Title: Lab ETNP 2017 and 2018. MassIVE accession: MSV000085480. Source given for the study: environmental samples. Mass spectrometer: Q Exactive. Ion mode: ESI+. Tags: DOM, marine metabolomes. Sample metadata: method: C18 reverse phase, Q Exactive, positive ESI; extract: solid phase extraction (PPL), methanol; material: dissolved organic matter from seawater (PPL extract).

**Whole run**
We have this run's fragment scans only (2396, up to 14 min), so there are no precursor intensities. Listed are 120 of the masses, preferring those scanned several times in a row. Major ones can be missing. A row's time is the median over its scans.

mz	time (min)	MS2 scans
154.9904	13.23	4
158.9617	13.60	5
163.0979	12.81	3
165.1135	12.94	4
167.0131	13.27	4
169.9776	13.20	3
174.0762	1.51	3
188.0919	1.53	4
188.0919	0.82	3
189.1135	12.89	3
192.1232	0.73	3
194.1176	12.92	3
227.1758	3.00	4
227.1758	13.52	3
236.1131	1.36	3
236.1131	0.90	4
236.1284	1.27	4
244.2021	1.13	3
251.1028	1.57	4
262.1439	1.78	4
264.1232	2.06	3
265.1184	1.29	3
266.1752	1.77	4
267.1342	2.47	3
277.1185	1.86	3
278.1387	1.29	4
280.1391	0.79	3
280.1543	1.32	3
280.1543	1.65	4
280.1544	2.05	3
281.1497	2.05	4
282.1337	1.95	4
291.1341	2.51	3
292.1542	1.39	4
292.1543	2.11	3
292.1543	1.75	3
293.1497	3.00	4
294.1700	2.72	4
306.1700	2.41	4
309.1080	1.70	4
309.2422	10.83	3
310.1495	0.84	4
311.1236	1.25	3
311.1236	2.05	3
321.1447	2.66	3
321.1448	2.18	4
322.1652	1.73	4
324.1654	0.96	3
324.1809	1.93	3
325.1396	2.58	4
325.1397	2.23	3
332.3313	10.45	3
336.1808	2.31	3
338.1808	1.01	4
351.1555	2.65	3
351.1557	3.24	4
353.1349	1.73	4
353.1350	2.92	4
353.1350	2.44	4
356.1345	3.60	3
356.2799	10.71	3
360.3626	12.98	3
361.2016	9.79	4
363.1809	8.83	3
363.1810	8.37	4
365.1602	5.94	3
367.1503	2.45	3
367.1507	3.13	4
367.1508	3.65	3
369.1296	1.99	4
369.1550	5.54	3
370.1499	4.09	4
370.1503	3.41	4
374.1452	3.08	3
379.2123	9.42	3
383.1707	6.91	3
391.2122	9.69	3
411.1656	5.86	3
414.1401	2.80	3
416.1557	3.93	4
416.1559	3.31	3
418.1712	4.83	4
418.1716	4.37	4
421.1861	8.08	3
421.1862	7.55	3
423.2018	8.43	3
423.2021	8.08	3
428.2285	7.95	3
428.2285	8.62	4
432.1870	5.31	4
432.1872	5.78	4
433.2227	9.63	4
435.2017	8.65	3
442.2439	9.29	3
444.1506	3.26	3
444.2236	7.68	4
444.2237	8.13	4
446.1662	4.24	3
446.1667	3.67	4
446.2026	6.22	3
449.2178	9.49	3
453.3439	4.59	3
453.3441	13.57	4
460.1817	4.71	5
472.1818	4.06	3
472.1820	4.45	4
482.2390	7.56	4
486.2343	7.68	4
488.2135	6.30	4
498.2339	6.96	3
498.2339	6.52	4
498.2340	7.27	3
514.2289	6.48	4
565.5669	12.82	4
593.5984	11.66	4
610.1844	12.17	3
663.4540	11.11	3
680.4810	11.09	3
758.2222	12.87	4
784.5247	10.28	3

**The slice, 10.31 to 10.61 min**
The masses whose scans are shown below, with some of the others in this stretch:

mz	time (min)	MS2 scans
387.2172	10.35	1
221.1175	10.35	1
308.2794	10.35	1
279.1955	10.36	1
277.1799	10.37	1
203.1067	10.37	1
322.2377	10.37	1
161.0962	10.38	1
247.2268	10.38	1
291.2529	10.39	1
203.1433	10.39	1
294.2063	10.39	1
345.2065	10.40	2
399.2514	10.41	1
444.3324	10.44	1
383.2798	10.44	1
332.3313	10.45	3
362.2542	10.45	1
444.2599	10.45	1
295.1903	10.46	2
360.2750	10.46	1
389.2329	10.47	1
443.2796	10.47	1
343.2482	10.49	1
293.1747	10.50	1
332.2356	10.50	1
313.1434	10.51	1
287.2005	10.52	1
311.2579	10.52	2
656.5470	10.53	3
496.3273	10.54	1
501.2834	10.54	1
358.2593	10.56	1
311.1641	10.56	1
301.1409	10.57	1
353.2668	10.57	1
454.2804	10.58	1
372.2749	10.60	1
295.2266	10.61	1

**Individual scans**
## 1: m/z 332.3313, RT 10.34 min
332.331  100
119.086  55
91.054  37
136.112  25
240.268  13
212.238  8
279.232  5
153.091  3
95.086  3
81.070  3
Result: Ion formula C23H42N+; adduct and structure open. Estimated probability 1.00.
Annotated peaks:
  81.070 C6H9+
  91.054 C7H7+
  95.086 C7H11+
  119.086 C9H11+
  136.112 C9H14N+ (C14H28 lost)
  212.238 C14H30N+ (C9H12 lost)
  240.268 C16H34N+ (C7H8 lost)
  332.331 C23H42N+ (precursor)

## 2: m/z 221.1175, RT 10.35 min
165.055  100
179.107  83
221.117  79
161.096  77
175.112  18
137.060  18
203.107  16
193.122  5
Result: Ion formula C13H17O3+; adduct and structure open. Estimated probability 1.00.
Annotated peaks:
  137.060 C8H9O2+ (C5H8O lost)
  161.096 C11H13O+ (C2H4O2 lost)
  165.055 C9H9O3+ (C4H8 lost)
  175.112 C12H15O+ (CH2O2 lost)
  179.107 C11H15O2+ (C2H2O lost)
  193.122 C12H17O2+ (CO lost)
  203.107 C13H15O2+ (H2O lost)
  221.117 C13H17O3+ (precursor)

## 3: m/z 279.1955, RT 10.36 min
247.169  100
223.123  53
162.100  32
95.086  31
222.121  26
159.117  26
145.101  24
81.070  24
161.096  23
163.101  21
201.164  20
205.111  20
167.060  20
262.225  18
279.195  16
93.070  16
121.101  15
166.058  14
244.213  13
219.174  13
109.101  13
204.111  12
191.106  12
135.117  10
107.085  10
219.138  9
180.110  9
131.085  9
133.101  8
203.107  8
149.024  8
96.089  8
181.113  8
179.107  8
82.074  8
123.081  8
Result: Ion formula C17H27O3+; adduct and structure open. Estimated probability 1.00.
Annotated peaks:
  81.070 C6H9+ (C11H18O3 lost)
  93.070 C7H9+ (C10H18O3 lost)
  95.086 C7H11+ (C10H16O3 lost)
  107.085 C8H11+ (C9H16O3 lost)
  109.101 C8H13+ (C9H14O3 lost)
  121.101 C9H13+ (C8H14O3 lost)
  123.081 C8H11O+ (C9H16O2 lost)
  131.085 C10H11+ (C7H16O3 lost)
  133.101 C10H13+ (C7H14O3 lost)
  135.117 C10H15+ (C7H12O3 lost)
  145.101 C11H13+ (C6H14O3 lost)
  159.117 C12H15+ (C5H12O3 lost)
  161.096 C11H13O+ (C6H14O2 lost)
  179.107 C11H15O2+ (C6H12O lost)
  191.106 C12H15O2+ (C5H12O lost)
  201.164 C15H21+ (C2H6O3 lost)
  219.138 C14H19O2+ (C3H8O lost)
  219.174 C15H23O+ (C2H4O2 lost)
  247.169 C16H23O2+ (CH4O lost)
  279.195 C17H27O3+ (precursor)

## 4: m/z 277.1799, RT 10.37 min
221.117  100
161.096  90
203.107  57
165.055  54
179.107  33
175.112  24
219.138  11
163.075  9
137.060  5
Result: Ion formula C17H25O3+; adduct and structure open. Estimated probability 1.00.
Annotated peaks:
  137.060 C8H9O2+ (C9H16O lost)
  161.096 C11H13O+ (C6H12O2 lost)
  163.075 C10H11O2+ (C7H14O lost)
  165.055 C9H9O3+ (C8H16 lost)
  175.112 C12H15O+ (C5H10O2 lost)
  179.107 C11H15O2+ (C6H10O lost)
  203.107 C13H15O2+ (C4H10O lost)
  219.138 C14H19O2+ (C3H6O lost)
  221.117 C13H17O3+ (C4H8 lost)

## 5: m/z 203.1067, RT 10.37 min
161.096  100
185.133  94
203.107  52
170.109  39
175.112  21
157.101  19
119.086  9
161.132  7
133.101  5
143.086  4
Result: Ion formula C13H15O2+; adduct and structure open. Estimated probability 0.98.
Annotated peaks:
  119.086 C9H11+ (C4H4O2 lost)
  133.101 C10H13+ (C3H2O2 lost)
  143.086 C11H11+ (C2H4O2 lost)
  157.101 C12H13+ (CH2O2 lost)
  161.096 C11H13O+ (C2H2O lost)
  175.112 C12H15O+ (CO lost)
  203.107 C13H15O2+ (precursor)

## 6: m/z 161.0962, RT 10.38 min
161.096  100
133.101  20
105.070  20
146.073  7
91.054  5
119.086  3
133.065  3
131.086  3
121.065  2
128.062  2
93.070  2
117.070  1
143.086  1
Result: Ion formula C11H13O+; adduct and structure open. Estimated probability 1.00.
Annotated peaks:
  91.054 C7H7+ (C4H6O lost)
  93.070 C7H9+ (C4H4O lost)
  105.070 C8H9+ (C3H4O lost)
  117.070 C9H9+ (C2H4O lost)
  119.086 C9H11+ (C2H2O lost)
  121.065 C8H9O+ (C3H4 lost)
  131.086 C10H11+ (CH2O lost)
  133.065 C9H9O+ (C2H4 lost)
  133.101 C10H13+ (CO lost)
  143.086 C11H11+ (H2O lost)
  146.073 C10H10O+•
  161.096 C11H13O+ (precursor)

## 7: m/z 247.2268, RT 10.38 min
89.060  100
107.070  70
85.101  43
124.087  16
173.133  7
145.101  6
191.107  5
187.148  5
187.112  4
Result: Likely formula C14H30O3 ([M+H]+, ion C14H31O3+). Estimated probability 0.98.
Structure candidates for C14H30O3 [M+H]+, most likely first:
  2-(2-decoxyethoxy)ethanol, CCCCCCCCCCOCCOCCO 37%
  none of these 63%
Annotated peaks:
  85.101 C6H13+ (C8H18O3 lost)
  107.070 C4H11O3+ (C10H20 lost)

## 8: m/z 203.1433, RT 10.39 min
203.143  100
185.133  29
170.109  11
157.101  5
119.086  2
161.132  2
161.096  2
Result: Ion formula C14H19O+; adduct and structure open. Estimated probability 1.00.
Annotated peaks:
  119.086 C9H11+ (C5H8O lost)
  157.101 C12H13+ (C2H6O lost)
  161.096 C11H13O+ (C3H6 lost)
  161.132 C12H17+ (C2H2O lost)
  170.109 C13H14+•
  185.133 C14H17+ (H2O lost)
  203.143 C14H19O+ (precursor)

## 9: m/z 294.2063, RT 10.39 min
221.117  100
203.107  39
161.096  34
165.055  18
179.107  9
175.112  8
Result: Ion formula C17H28NO3+; adduct and structure open. Estimated probability 1.00. Class: Benzene and substituted derivatives.
Annotated peaks:
  161.096 C11H13O+ (C6H15NO2 lost)
  165.055 C9H9O3+ (C8H19N lost)
  175.112 C12H15O+ (C5H13NO2 lost)
  179.107 C11H15O2+ (C6H13NO lost)
  221.117 C13H17O3+ (C4H11N lost)

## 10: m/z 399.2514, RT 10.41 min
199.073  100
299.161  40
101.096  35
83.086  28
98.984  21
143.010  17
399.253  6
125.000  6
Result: Neutral formula C18H39O7P ([M+H]+); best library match Tri(butoxyethyl)phosphate, SMILES CCCCOCCOP(=O)(OCCOCCCC)OCCOCCCC. Compound class: Organic acids and derivatives > Organic phosphoric acids and derivatives.
Annotated peaks:
  83.086 C6H11+
  98.984 H4O4P+
  101.096 C6H13O+ from *CCOCCCC
  125.000 C2H6O4P+
  143.010 C2H8O5P+
  199.073 C6H16O5P+
  299.161 C12H28O6P+ from *OP(=O)(OCCOCCCC)OCCOCCCC
  399.253 C18H40O7P+ (precursor)

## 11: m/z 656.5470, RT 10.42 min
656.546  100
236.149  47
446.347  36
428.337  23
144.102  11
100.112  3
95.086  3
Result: Fragments are those of a DGTS or DGTA betaine lipid. Mass fits DGTS 28:0, C38H73NO7, as [M+H]+. Only the total of carbons and double bonds is known.
Annotated peaks:
  95.086 C7H11+
  100.112 C6H14N+
  144.102 C7H14NO2+
  236.149 C10H22NO5+
  428.337 C24H46NO5+
  446.347 C24H48NO6+
  656.546 C38H74NO7+ (precursor)

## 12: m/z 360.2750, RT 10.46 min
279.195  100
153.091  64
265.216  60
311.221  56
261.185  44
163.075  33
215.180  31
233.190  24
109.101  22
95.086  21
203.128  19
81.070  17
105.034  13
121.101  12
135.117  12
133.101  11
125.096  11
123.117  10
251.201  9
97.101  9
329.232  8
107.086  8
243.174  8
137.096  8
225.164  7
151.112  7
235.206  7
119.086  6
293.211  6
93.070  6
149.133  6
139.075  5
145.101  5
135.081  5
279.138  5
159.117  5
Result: Ion formula C19H38NO5+; adduct and structure open. Estimated probability 1.00.
Annotated peaks:
  81.070 C6H9+
  93.070 C7H9+
  95.086 C7H11+
  97.101 C7H13+
  105.034 C7H5O+
  107.086 C8H11+
  109.101 C8H13+
  119.086 C9H11+
  121.101 C9H13+
  123.117 C9H15+
  125.096 C8H13O+
  133.101 C10H13+
  135.081 C9H11O+
  135.117 C10H15+
  137.096 C9H13O+
  139.075 C8H11O2+
  145.101 C11H13+
  149.133 C11H17+
  151.112 C10H15O+
  153.091 C9H13O2+
  159.117 C12H15+
  163.075 C10H11O2+
  203.128 C10H19O4+ (C9H19NO lost)
  215.180 C16H23+
  233.190 C16H25O+
  235.206 C16H27O+
  243.174 C17H23O+
  251.201 C16H27O2+
  261.185 C17H25O2+
  265.216 C17H29O2+
  279.195 C17H27O3+
  293.211 C18H29O3+
  311.221 C18H31O4+
  329.232 C18H33O5+ (CH5N lost)

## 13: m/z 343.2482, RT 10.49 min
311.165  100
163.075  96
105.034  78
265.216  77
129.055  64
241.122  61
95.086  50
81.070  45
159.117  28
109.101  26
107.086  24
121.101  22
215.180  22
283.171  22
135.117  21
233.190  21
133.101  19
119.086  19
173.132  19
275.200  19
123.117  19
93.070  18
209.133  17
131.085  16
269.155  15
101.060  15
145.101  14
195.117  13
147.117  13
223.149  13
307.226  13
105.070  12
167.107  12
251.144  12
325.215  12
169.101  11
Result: Likely formula C19H34O5 ([M+H]+, ion C19H35O5+). A better scan would help confirm this. Estimated probability 0.79.
Annotated peaks:
  81.070 C6H9+
  93.070 C7H9+
  95.086 C7H11+
  101.060 C5H9O2+
  105.034 C7H5O+
  105.070 C8H9+
  107.086 C8H11+
  109.101 C8H13+
  119.086 C9H11+
  121.101 C9H13+
  123.117 C9H15+
  129.055 C6H9O3+
  131.085 C10H11+
  133.101 C10H13+
  135.117 C10H15+
  145.101 C11H13+
  147.117 C11H15+
  159.117 C12H15+
  163.075 C10H11O2+
  167.107 C10H15O2+ (C9H20O3 lost)
  169.101 C13H13+
  173.132 C13H17+
  215.180 C16H23+
  233.190 C16H25O+
  265.216 C17H29O2+ (C2H6O3 lost)
  275.200 C18H27O2+
  307.226 C19H31O3+ (2 H2O lost)

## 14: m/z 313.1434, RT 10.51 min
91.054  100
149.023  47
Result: [M+H]+ of C19H20O4: Benzyl butyl phthalate, CCCCOC(=O)c1ccccc1C(=O)OCc1ccccc1, or an isomer much like it. Estimated probability 0.94. Class: Benzene and substituted derivatives.
Annotated peaks:
  91.054 C7H7+
  149.023 C8H5O3+ (C11H16O lost)

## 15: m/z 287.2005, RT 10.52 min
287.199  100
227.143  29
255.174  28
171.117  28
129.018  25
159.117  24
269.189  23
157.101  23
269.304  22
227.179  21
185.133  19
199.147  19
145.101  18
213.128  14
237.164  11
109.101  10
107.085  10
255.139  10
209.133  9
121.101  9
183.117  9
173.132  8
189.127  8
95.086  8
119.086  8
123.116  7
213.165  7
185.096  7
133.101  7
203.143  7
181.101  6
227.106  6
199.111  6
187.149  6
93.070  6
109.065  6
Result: Ion formula C19H27O2+; adduct and structure open. Estimated probability 1.00.
Annotated peaks:
  93.070 C7H9+ (C12H18O2 lost)
  95.086 C7H11+ (C12H16O2 lost)
  107.085 C8H11+ (C11H16O2 lost)
  109.065 C7H9O+ (C12H18O lost)
  109.101 C8H13+ (C11H14O2 lost)
  119.086 C9H11+ (C10H16O2 lost)
  121.101 C9H13+ (C10H14O2 lost)
  123.116 C9H15+ (C10H12O2 lost)
  133.101 C10H13+ (C9H14O2 lost)
  145.101 C11H13+ (C8H14O2 lost)
  157.101 C12H13+ (C7H14O2 lost)
  159.117 C12H15+ (C7H12O2 lost)
  171.117 C13H15+ (C6H12O2 lost)
  173.132 C13H17+ (C6H10O2 lost)
  183.117 C14H15+ (C5H12O2 lost)
  185.096 C13H13O+ (C6H14O lost)
  185.133 C14H17+ (C5H10O2 lost)
  187.149 C14H19+ (C5H8O2 lost)
  189.127 C13H17O+ (C6H10O lost)
  199.147 C15H19+ (C4H8O2 lost)
  203.143 C14H19O+ (C5H8O lost)
  209.133 C16H17+
  213.128 C15H17O+ (C4H10O lost)
  213.165 C16H21+ (C3H6O2 lost)
  227.143 C16H19O+ (C3H8O lost)
  227.179 C17H23+ (C2H4O2 lost)
  237.164 C18H21+
  255.174 C18H23O+ (CH4O lost)
  269.189 C19H25O+ (H2O lost)
  287.199 C19H27O2+ (precursor)

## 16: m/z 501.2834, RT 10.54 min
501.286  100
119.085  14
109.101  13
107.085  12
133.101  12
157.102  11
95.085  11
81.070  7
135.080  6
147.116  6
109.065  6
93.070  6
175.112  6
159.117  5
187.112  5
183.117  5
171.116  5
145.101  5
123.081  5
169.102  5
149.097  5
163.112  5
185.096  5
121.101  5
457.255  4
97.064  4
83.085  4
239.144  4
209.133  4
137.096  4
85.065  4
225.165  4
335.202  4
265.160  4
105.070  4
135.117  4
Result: C29H41O7+ fits the precursor's mass; [M+H]+ of C29H40O7. Structure not assigned.
Annotated peaks:
  81.070 C6H9+
  83.085 C6H11+
  85.065 C5H9O+
  93.070 C7H9+
  95.085 C7H11+
  97.064 C6H9O+
  105.070 C8H9+
  107.085 C8H11+
  109.065 C7H9O+
  109.101 C8H13+
  119.085 C9H11+
  121.101 C9H13+
  123.081 C8H11O+
  133.101 C10H13+
  135.080 C9H11O+
  135.117 C10H15+
  137.096 C9H13O+
  145.101 C11H13+
  147.116 C11H15+
  149.097 C10H13O+
  157.102 C12H13+
  159.117 C12H15+
  163.112 C11H15O+
  169.102 C13H13+
  171.116 C13H15+
  175.112 C12H15O+
  183.117 C14H15+
  185.096 C13H13O+
  187.112 C13H15O+
  209.133 C16H17+
  225.165 C17H21+
  239.144 C17H19O+
  265.160 C19H21O+
  335.202 C23H27O2+ (C6H14O5 lost)
  501.286 C29H41O7+ (precursor)

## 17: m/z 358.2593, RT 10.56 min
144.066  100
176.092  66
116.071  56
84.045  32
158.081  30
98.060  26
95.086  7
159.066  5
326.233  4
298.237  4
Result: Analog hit: aminoadipic-acid-C12:0 | CCCCCCCCCCCC(=O)NC(CCCC(=O)O)C(=O)O | [M+H]+ | delta +14.0157 | +CH2. That gives C19H35NO5 ([M+H]+). Most simply one more CH2 (methylated form or homolog), position undetermined.
Annotated peaks:
  84.045 C4H6NO+
  95.086 C7H11+
  98.060 C5H8NO+
  116.071 C5H10NO2+
  144.066 C6H10NO3+
  158.081 C7H12NO3+
  159.066 C7H11O4+ (C12H25NO lost)
  176.092 C7H14NO4+ (C12H22O lost)
  298.237 C17H32NO3+ (C2H4O2 lost)
  326.233 C18H32NO4+ (CH4O lost)

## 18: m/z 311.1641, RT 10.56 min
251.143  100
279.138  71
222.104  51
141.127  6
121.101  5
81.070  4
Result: Ion formula C20H23O3+; adduct and structure open. Estimated probability 0.99.
Annotated peaks:
  81.070 C6H9+
  121.101 C9H13+ (C11H10O3 lost)
  141.127 C9H17O+ (C11H6O2 lost)
  222.104 C16H14O+•
  251.143 C18H19O+ (C2H4O2 lost)
  279.138 C19H19O2+ (CH4O lost)

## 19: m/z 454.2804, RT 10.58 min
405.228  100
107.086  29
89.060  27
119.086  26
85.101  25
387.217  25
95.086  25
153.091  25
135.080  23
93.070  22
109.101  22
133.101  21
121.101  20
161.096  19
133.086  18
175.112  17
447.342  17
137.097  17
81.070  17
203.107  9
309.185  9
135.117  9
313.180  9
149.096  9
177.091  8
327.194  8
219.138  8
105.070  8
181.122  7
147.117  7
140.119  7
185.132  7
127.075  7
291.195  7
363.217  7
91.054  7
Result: Likely formula C24H36O7 ([M+NH4]+, ion C24H40NO7+). Estimated probability 0.95.
Annotated peaks:
  81.070 C6H9+
  85.101 C6H13+
  91.054 C7H7+
  93.070 C7H9+
  95.086 C7H11+
  105.070 C8H9+
  107.086 C8H11+
  109.101 C8H13+
  119.086 C9H11+
  121.101 C9H13+
  127.075 C7H11O2+
  133.101 C10H13+
  135.080 C9H11O+
  135.117 C10H15+
  137.097 C9H13O+
  147.117 C11H15+
  149.096 C10H13O+
  153.091 C9H13O2+
  161.096 C11H13O+
  175.112 C12H15O+
  177.091 C11H13O2+
  181.122 C11H17O2+
  185.132 C14H17+
  203.107 C13H15O2+
  219.138 C14H19O2+
  291.195 C18H27O3+ (C6H13NO4 lost)
  309.185 C21H25O2+
  363.217 C21H31O5+ (C3H9NO2 lost)
  387.217 C23H31O5+
  405.228 C23H33O6+

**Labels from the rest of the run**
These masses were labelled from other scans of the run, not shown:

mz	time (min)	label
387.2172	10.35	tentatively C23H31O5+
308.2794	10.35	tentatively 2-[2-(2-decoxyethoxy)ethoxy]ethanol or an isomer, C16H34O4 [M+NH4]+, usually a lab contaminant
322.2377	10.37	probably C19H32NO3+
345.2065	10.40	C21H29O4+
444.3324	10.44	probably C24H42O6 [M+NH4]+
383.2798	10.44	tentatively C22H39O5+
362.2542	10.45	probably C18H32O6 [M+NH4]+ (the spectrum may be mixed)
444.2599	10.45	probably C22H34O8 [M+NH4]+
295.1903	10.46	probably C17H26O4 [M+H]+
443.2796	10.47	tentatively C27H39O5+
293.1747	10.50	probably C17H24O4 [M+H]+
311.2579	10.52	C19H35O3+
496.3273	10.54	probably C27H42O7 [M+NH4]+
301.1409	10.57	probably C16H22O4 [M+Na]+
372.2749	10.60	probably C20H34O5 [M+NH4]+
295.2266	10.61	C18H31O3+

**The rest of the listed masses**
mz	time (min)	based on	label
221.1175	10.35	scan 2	C13H17O3+
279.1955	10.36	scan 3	C17H27O3+
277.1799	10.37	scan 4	C17H25O3+
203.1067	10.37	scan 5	C13H15O2+
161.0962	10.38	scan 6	C11H13O+
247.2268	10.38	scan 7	probably C14H30O3 [M+H]+
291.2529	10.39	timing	probably [M+H]+ of the molecule that gives 308.2794 (tentatively 2-[2-(2-decoxyethoxy)ethoxy]ethanol or an isomer), usually a lab contaminant
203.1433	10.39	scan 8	C14H19O+
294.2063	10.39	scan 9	C17H28NO3+
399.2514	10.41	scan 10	putatively Tri(butoxyethyl)phosphate, C18H39O7P [M+H]+, usually a lab contaminant
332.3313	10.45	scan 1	C23H42N+
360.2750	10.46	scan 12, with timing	probably [M+NH4]+ of the molecule that gives 343.2482 (C19H34O5)
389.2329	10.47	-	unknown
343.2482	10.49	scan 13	probably C19H34O5 [M+H]+
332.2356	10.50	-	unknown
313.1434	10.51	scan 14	Benzyl butyl phthalate or an isomer, C19H20O4 [M+H]+, usually a lab contaminant
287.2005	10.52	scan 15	C19H27O2+
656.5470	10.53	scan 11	DGTS 28:0, C38H73NO7 [M+H]+
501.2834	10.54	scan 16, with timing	probably C29H40O7 [M+H]+, though it may just be [M+Na]+ of the molecule that gives 496.3273 (C27H42O7)
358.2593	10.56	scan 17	probably C19H35NO5 [M+H]+
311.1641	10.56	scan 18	C20H23O3+
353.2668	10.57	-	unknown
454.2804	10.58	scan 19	probably C24H36O7 [M+NH4]+

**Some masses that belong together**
- At 10.35 min, 2 masses probably come from one molecule, tentatively 2-[2-(2-decoxyethoxy)ethoxy]ethanol or an isomer (C16H34O4), usually a lab contaminant: 308.2794 [M+NH4]+ and 291.2529 [M+H]+.
- At 10.49 min, 2 masses probably come from one molecule, C19H34O5: 343.2482 [M+H]+ and 360.2750 [M+NH4]+.